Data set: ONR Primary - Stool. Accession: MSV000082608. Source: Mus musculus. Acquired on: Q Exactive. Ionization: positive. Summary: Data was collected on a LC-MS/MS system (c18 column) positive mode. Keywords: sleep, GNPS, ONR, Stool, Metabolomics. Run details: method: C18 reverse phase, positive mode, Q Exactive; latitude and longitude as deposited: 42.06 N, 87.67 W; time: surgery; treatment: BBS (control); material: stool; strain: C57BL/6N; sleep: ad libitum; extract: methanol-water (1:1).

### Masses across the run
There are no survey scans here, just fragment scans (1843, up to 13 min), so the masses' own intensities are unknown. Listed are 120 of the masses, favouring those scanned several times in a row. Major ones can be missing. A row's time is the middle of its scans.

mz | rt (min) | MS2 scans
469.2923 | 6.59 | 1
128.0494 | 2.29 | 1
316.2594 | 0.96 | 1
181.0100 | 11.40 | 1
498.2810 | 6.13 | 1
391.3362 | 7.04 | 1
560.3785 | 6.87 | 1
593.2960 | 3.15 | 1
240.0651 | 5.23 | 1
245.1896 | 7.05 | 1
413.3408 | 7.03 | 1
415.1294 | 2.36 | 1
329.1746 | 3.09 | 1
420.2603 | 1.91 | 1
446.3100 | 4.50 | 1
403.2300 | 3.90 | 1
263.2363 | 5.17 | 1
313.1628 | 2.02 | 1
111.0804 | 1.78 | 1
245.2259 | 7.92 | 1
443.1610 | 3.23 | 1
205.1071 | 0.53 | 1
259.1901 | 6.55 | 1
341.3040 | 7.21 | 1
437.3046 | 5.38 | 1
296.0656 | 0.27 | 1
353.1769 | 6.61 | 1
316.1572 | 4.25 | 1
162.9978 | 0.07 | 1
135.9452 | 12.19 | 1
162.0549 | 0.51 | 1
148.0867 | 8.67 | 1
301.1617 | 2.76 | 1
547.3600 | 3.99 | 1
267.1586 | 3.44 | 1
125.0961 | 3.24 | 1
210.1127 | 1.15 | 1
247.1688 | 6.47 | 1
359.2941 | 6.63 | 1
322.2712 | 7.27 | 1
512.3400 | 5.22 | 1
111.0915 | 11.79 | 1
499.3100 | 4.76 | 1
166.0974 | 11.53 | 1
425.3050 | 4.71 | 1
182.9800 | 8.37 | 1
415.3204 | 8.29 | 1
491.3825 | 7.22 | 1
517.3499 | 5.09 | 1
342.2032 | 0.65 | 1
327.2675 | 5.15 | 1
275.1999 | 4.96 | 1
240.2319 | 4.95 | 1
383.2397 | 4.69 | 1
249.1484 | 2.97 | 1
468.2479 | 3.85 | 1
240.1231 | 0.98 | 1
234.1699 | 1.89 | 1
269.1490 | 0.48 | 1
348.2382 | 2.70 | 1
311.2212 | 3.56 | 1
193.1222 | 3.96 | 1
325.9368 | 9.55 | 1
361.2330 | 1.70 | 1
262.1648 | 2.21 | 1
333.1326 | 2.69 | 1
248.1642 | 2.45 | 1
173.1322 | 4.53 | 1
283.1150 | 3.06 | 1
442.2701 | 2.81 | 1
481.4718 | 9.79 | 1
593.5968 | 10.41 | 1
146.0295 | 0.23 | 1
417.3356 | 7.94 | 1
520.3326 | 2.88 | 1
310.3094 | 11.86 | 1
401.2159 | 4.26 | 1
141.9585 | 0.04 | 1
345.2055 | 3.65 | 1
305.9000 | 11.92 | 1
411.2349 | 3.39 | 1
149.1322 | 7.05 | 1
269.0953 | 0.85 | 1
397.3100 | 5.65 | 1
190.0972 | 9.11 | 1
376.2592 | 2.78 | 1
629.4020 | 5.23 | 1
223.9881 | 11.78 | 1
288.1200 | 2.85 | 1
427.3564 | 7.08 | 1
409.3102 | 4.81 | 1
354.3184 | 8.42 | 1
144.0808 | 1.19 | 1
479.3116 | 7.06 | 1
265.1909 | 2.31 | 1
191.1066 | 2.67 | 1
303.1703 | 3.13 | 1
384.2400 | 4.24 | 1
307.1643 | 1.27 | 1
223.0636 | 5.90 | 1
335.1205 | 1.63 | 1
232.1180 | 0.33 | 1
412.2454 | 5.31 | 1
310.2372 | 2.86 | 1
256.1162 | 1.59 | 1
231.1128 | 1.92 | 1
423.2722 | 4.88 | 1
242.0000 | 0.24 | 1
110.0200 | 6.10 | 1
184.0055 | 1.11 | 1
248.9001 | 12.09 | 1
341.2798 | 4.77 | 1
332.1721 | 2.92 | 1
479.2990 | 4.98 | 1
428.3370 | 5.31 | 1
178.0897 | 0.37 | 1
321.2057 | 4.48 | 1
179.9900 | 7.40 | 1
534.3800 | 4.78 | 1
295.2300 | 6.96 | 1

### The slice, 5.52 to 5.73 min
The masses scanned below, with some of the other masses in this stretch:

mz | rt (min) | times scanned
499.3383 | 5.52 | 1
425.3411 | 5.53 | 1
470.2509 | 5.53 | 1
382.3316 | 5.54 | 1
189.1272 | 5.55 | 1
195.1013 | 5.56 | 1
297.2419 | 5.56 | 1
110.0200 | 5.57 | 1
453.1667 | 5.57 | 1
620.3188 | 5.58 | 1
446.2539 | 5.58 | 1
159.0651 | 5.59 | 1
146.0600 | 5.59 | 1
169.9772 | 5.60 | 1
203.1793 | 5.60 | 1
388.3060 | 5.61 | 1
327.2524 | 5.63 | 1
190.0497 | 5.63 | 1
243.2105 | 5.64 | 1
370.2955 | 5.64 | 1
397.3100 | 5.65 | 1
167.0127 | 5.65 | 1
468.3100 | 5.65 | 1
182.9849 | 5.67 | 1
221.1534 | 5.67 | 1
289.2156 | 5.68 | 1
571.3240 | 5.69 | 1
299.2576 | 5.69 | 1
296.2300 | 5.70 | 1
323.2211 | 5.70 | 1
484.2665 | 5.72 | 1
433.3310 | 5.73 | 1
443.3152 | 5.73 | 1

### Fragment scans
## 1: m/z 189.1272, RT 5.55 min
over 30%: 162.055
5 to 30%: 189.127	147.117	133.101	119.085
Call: Composition C13H17O+; not identified further. Much of the strong signal is not assigned to this ion.

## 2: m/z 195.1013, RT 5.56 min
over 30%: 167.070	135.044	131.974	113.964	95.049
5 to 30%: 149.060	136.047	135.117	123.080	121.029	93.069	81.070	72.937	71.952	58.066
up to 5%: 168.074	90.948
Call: Ion C11H15O3+, likely [M+H]+ of C11H14O3; structure open. Likely class: Benzene and substituted derivatives.
Possible structures for C11H14O3 [M+H]+ (probability):
- Ethyl 4-ethoxybenzoate, CCOC(=O)c1ccc(OCC)cc1 0.44
- none of these 0.56
Peaks:
- 81.070: C6H9+
- 93.069: C7H9+
- 95.049: C6H7O+
- 121.029: C7H5O2+ (loss of C4H10O)
- 123.080: C8H11O+ (loss of C3H4O2)
- 135.044: C8H7O2+ (loss of C3H8O)
- 149.060: C9H9O2+ (loss of C2H6O)
- 167.070: C9H11O3+ (loss of C2H4)

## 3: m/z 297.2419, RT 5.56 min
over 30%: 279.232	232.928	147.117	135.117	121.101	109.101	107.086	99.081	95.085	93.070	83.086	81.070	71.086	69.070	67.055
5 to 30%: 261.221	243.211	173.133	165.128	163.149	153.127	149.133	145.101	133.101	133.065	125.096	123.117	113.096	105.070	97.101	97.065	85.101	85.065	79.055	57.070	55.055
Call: Composition C18H33O3+; not identified further.
Peaks:
- 55.055: C4H7+
- 57.070: C4H9+
- 67.055: C5H7+
- 69.070: C5H9+
- 71.086: C5H11+
- 79.055: C6H7+
- 81.070: C6H9+
- 83.086: C6H11+
- 85.065: C5H9O+
- 85.101: C6H13+
- 93.070: C7H9+
- 95.085: C7H11+
- 97.065: C6H9O+
- 97.101: C7H13+
- 99.081: C6H11O+
- 105.070: C8H9+
- 107.086: C8H11+
- 109.101: C8H13+
- 113.096: C7H13O+
- 121.101: C9H13+
- 123.117: C9H15+
- 125.096: C8H13O+
- 133.065: C9H9O+
- 133.101: C10H13+
- 135.117: C10H15+
- 145.101: C11H13+
- 147.117: C11H15+
- 149.133: C11H17+
- 153.127: C10H17O+
- 165.128: C11H17O+
- 243.211: C18H27+ (loss of 3 H2O)
- 261.221: C18H29O+ (loss of 2 H2O)
- 279.232: C18H31O2+ (loss of H2O)

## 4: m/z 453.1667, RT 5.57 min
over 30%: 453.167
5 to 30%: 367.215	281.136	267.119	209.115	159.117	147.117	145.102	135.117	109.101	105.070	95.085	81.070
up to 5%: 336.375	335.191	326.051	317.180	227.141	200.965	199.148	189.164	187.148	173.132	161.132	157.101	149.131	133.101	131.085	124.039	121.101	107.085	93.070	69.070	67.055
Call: Best ion formula, uncertain: C24H30KO6+. This scan alone may not settle the call.
Peaks:
- 67.055: C5H7+
- 69.070: C5H9+
- 81.070: C6H9+
- 93.070: C7H9+
- 95.085: C7H11+
- 105.070: C8H9+
- 107.085: C8H11+
- 109.101: C8H13+
- 121.101: C9H13+
- 131.085: C10H11+
- 133.101: C10H13+
- 135.117: C10H15+
- 145.102: C11H13+
- 147.117: C11H15+
- 157.101: C12H13+
- 159.117: C12H15+
- 161.132: C12H17+
- 173.132: C13H17+
- 187.148: C14H19+
- 189.164: C14H21+
- 199.148: C15H19+
- 453.167: precursor

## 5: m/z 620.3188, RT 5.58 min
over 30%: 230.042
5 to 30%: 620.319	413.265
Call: Best ion formula, uncertain: C29H51NO11P+. Another ion of the same compound would help confirm this.
Peaks:
- 230.042: C5H13NO7P+
- 413.265: C19H42O7P+
- 620.319: precursor

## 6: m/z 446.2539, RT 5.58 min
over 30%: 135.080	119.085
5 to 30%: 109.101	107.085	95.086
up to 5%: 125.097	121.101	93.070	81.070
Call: Ion C25H36NO6+, likely [M+NH4]+ of C25H32O6; structure open.
Possible structures for C25H32O6 [M+NH4]+ (probability):
- Cc1ccc(C2OC(C(O)CO)C3OC(c4ccc(C)c(C)c4)OC(C)C3O2)cc1C 0.13
- Cc1ccc(C2OC3COC(c4ccc(C(C)C)cc4)OC3C(C(O)CO)O2)cc1C 0.09
- Cc1ccc(C2OCC3OC(c4ccc(C(C)C)cc4)OC(C(O)CO)C3O2)cc1C 0.05
- none of these 0.73
Peaks:
- 81.070: C6H9+
- 93.070: C7H9+
- 95.086: C7H11+
- 107.085: C8H11+
- 109.101: C8H13+
- 119.085: C9H11+
- 121.101: C9H13+
- 125.097: C8H13O+
- 135.080: C9H11O+

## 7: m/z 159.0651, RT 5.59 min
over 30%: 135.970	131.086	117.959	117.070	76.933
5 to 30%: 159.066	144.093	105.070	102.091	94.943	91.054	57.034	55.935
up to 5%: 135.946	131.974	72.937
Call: Reads as inorganic or metal-containing ion. This scan alone may not settle the call.

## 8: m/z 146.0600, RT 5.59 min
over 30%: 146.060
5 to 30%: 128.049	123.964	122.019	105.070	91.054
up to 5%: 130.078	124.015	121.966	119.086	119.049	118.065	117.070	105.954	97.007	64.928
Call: Composition C9H8NO+; not identified further.

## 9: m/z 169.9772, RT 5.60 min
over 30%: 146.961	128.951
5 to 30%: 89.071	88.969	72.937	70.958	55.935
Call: Reads as inorganic or metal-containing ion.

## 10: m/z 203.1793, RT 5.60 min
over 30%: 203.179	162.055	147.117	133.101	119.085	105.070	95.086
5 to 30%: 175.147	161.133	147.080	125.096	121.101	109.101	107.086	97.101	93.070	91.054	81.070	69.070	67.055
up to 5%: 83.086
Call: Composition C15H23+; not identified further.
Peaks:
- 67.055: C5H7+
- 69.070: C5H9+
- 81.070: C6H9+
- 83.086: C6H11+
- 91.054: C7H7+
- 93.070: C7H9+
- 95.086: C7H11+
- 97.101: C7H13+
- 105.070: C8H9+ (loss of C7H14)
- 107.086: C8H11+ (loss of C7H12)
- 109.101: C8H13+ (loss of C7H10)
- 119.085: C9H11+ (loss of C6H12)
- 121.101: C9H13+ (loss of C6H10)
- 133.101: C10H13+ (loss of C5H10)
- 147.117: C11H15+ (loss of C4H8)
- 161.133: C12H17+ (loss of C3H6)
- 175.147: C13H19+ (loss of C2H4)
- 203.179: precursor

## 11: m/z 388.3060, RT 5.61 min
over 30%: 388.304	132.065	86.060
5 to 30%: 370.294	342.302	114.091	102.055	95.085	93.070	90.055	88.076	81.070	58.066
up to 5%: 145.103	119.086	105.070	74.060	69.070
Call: Ion C21H42NO5+, likely [M+H]+ of C21H41NO5; structure open.
Peaks:
- 58.066: C3H8N+
- 69.070: C5H9+
- 74.060: C3H8NO+
- 81.070: C6H9+
- 86.060: C4H8NO+
- 88.076: C4H10NO+
- 90.055: C3H8NO2+
- 93.070: C7H9+
- 95.085: C7H11+
- 102.055: C4H8NO2+
- 105.070: C8H9+
- 114.091: C6H12NO+
- 119.086: C9H11+
- 132.065: C5H10NO3+
- 370.294: C21H40NO4+ (loss of H2O)
- 388.304: precursor

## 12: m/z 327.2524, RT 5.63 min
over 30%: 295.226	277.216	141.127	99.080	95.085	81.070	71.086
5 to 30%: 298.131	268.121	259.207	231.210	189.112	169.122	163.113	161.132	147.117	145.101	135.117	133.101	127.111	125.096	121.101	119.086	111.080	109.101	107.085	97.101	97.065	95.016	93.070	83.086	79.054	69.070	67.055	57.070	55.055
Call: Ion C19H35O4+, likely [M+H]+ of C19H34O4; structure open. Likely class: Fatty Acyls.
Possible structures for C19H34O4 [M+H]+ (probability):
- CCCCCC(=O)CCCC(=O)CCCCCCCC(=O)OC (in silico) 0.12
- none of these 0.88
Peaks:
- 55.055: C4H7+
- 57.070: C4H9+
- 67.055: C5H7+
- 69.070: C5H9+
- 71.086: C5H11+
- 79.054: C6H7+
- 81.070: C6H9+
- 83.086: C6H11+
- 93.070: C7H9+
- 95.085: C7H11+
- 97.065: C6H9O+
- 97.101: C7H13+
- 99.080: C6H11O+
- 107.085: C8H11+
- 109.101: C8H13+
- 111.080: C7H11O+
- 119.086: C9H11+
- 121.101: C9H13+
- 125.096: C8H13O+
- 127.111: C8H15O+
- 133.101: C10H13+
- 135.117: C10H15+
- 141.127: C9H17O+
- 145.101: C11H13+
- 147.117: C11H15+
- 161.132: C12H17+
- 163.113: C11H15O+
- 169.122: C10H17O2+
- 189.112: C9H17O4+
- 231.210: C17H27+
- 277.216: C18H29O2+
- 295.226: C18H31O3+ (loss of CH4O)

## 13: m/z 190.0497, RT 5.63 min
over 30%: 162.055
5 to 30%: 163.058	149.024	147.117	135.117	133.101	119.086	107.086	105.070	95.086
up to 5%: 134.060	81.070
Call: [M+H]+ of C10H7NO3; best candidate, uncertain: Kynurenic acid, O=C(O)c1cc(=O)c2ccccc2[nH]1.
Possible structures for C10H7NO3 [M+H]+ (probability):
- Kynurenic acid, O=C(O)c1cc(=O)c2ccccc2[nH]1 0.55
- none of these 0.45
Peaks:
- 134.060: C8H8NO+ (loss of C2O2)
- 149.024: C8H5O3+ (loss of C2H3N)
- 162.055: C9H8NO2+ (loss of CO)

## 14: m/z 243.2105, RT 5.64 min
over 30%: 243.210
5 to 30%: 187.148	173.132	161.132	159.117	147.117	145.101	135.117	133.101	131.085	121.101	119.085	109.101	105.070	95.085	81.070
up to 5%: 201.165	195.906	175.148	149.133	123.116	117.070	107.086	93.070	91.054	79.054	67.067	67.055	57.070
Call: Composition C18H27+; not identified further.
Peaks:
- 57.070: C4H9+
- 67.055: C5H7+
- 79.054: C6H7+
- 81.070: C6H9+
- 91.054: C7H7+
- 93.070: C7H9+
- 95.085: C7H11+
- 105.070: C8H9+
- 107.086: C8H11+
- 109.101: C8H13+
- 117.070: C9H9+
- 119.085: C9H11+
- 121.101: C9H13+
- 123.116: C9H15+
- 131.085: C10H11+
- 133.101: C10H13+
- 135.117: C10H15+
- 145.101: C11H13+ (loss of C7H14)
- 147.117: C11H15+ (loss of C7H12)
- 149.133: C11H17+ (loss of C7H10)
- 159.117: C12H15+ (loss of C6H12)
- 161.132: C12H17+ (loss of C6H10)
- 173.132: C13H17+ (loss of C5H10)
- 175.148: C13H19+ (loss of C5H8)
- 187.148: C14H19+ (loss of C4H8)
- 243.210: precursor

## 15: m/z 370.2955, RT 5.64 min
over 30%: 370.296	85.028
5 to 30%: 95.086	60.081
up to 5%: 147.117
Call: Ion C21H40NO4+, likely [M]+ of C21H40NO4; structure open. Likely class: Fatty Acyls.
Peaks:
- 60.081: C3H10N+
- 85.028: C4H5O2+
- 95.086: C7H11+
- 147.117: C11H15+
- 370.296: precursor

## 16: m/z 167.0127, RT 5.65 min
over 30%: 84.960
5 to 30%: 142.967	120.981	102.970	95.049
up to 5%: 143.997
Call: Reads as inorganic or metal-containing ion.

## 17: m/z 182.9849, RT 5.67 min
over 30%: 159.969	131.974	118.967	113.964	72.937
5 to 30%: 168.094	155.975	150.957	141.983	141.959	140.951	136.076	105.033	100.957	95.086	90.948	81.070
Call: Reads as inorganic or metal-containing ion.

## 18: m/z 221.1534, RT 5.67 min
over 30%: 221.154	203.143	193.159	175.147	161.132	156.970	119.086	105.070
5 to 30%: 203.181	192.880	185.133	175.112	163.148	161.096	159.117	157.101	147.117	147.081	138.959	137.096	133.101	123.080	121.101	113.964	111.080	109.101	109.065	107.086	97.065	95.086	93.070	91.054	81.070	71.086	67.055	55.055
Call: Composition C14H21O2+; not identified further.
Peaks:
- 55.055: C4H7+
- 67.055: C5H7+
- 71.086: C5H11+
- 81.070: C6H9+
- 91.054: C7H7+
- 93.070: C7H9+
- 95.086: C7H11+
- 97.065: C6H9O+
- 105.070: C8H9+
- 107.086: C8H11+
- 109.065: C7H9O+
- 109.101: C8H13+
- 111.080: C7H11O+
- 119.086: C9H11+
- 121.101: C9H13+
- 123.080: C8H11O+ (loss of C6H10O)
- 133.101: C10H13+ (loss of C4H8O2)
- 137.096: C9H13O+ (loss of C5H8O)
- 147.081: C10H11O+ (loss of C4H10O)
- 147.117: C11H15+ (loss of C3H6O2)
- 157.101: C12H13+
- 159.117: C12H15+ (loss of C2H6O2)
- 161.096: C11H13O+ (loss of C3H8O)
- 161.132: C12H17+ (loss of C2H4O2)
- 163.148: C12H19+ (loss of C2H2O2)
- 175.112: C12H15O+ (loss of C2H6O)
- 175.147: C13H19+ (loss of CH2O2)
- 185.133: C14H17+ (loss of 2 H2O)
- 193.159: C13H21O+ (loss of CO)
- 203.143: C14H19O+ (loss of H2O)
- 221.154: precursor

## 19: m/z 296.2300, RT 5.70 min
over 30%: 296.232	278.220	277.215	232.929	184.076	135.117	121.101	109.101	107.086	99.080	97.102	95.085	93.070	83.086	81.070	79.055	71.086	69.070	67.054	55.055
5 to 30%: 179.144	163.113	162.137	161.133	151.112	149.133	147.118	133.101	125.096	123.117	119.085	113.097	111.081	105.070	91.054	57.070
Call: Low-mass fragments fit 113.097 C7H13O+, 99.080 C6H11O+, 97.102 C7H13+, 95.085 C7H11+, 93.070 C7H9+, 91.054 C7H7+, 83.086 C6H11+, 81.070 C6H9+, 79.055 C6H7+, 71.086 C5H11+, 69.070 C5H9+, 67.054 C5H7+, 57.070 C4H9+, 55.055 C4H7+. Commonly read as 91.054 (benzyl or tropylium), though other structures fit. No formula scored well. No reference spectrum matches.

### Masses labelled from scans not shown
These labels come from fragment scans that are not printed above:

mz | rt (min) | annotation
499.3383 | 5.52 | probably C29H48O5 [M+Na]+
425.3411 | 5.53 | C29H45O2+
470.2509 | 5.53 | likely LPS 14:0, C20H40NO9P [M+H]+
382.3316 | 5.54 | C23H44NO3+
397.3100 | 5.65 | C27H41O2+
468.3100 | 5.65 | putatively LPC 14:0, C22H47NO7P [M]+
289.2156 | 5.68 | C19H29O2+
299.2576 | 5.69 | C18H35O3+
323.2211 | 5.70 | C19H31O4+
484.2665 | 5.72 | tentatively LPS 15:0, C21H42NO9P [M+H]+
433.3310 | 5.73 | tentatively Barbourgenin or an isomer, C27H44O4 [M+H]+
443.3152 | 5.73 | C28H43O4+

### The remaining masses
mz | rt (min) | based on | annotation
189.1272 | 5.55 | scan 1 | probably C13H17O+ (the spectrum may be mixed)
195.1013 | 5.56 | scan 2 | probably C11H14O3 [M+H]+
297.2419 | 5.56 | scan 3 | C18H33O3+
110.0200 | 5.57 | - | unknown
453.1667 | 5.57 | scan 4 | tentatively C24H30KO6+
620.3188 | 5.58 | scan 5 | tentatively C29H51NO11P+
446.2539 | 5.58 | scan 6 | probably C25H32O6 [M+NH4]+
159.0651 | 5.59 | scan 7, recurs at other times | probably an inorganic or metal-containing ion (perhaps background, or a peak's tail)
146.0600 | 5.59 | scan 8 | probably C9H8NO+
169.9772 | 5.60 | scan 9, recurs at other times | probably an inorganic or metal-containing ion (perhaps background, or a peak's tail)
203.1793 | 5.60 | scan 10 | C15H23+
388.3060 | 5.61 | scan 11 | probably C21H41NO5 [M+H]+
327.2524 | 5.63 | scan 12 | probably C19H34O4 [M+H]+
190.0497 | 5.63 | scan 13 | tentatively Kynurenic acid, C10H7NO3 [M+H]+
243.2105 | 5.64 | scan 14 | C18H27+
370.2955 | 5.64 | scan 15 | probably C21H40NO4 [M]+
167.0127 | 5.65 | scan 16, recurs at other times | probably an inorganic or metal-containing ion (perhaps background, or a peak's tail)
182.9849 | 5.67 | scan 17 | probably an inorganic or metal-containing ion
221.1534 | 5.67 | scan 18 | C14H21O2+
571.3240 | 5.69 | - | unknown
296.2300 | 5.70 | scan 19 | unknown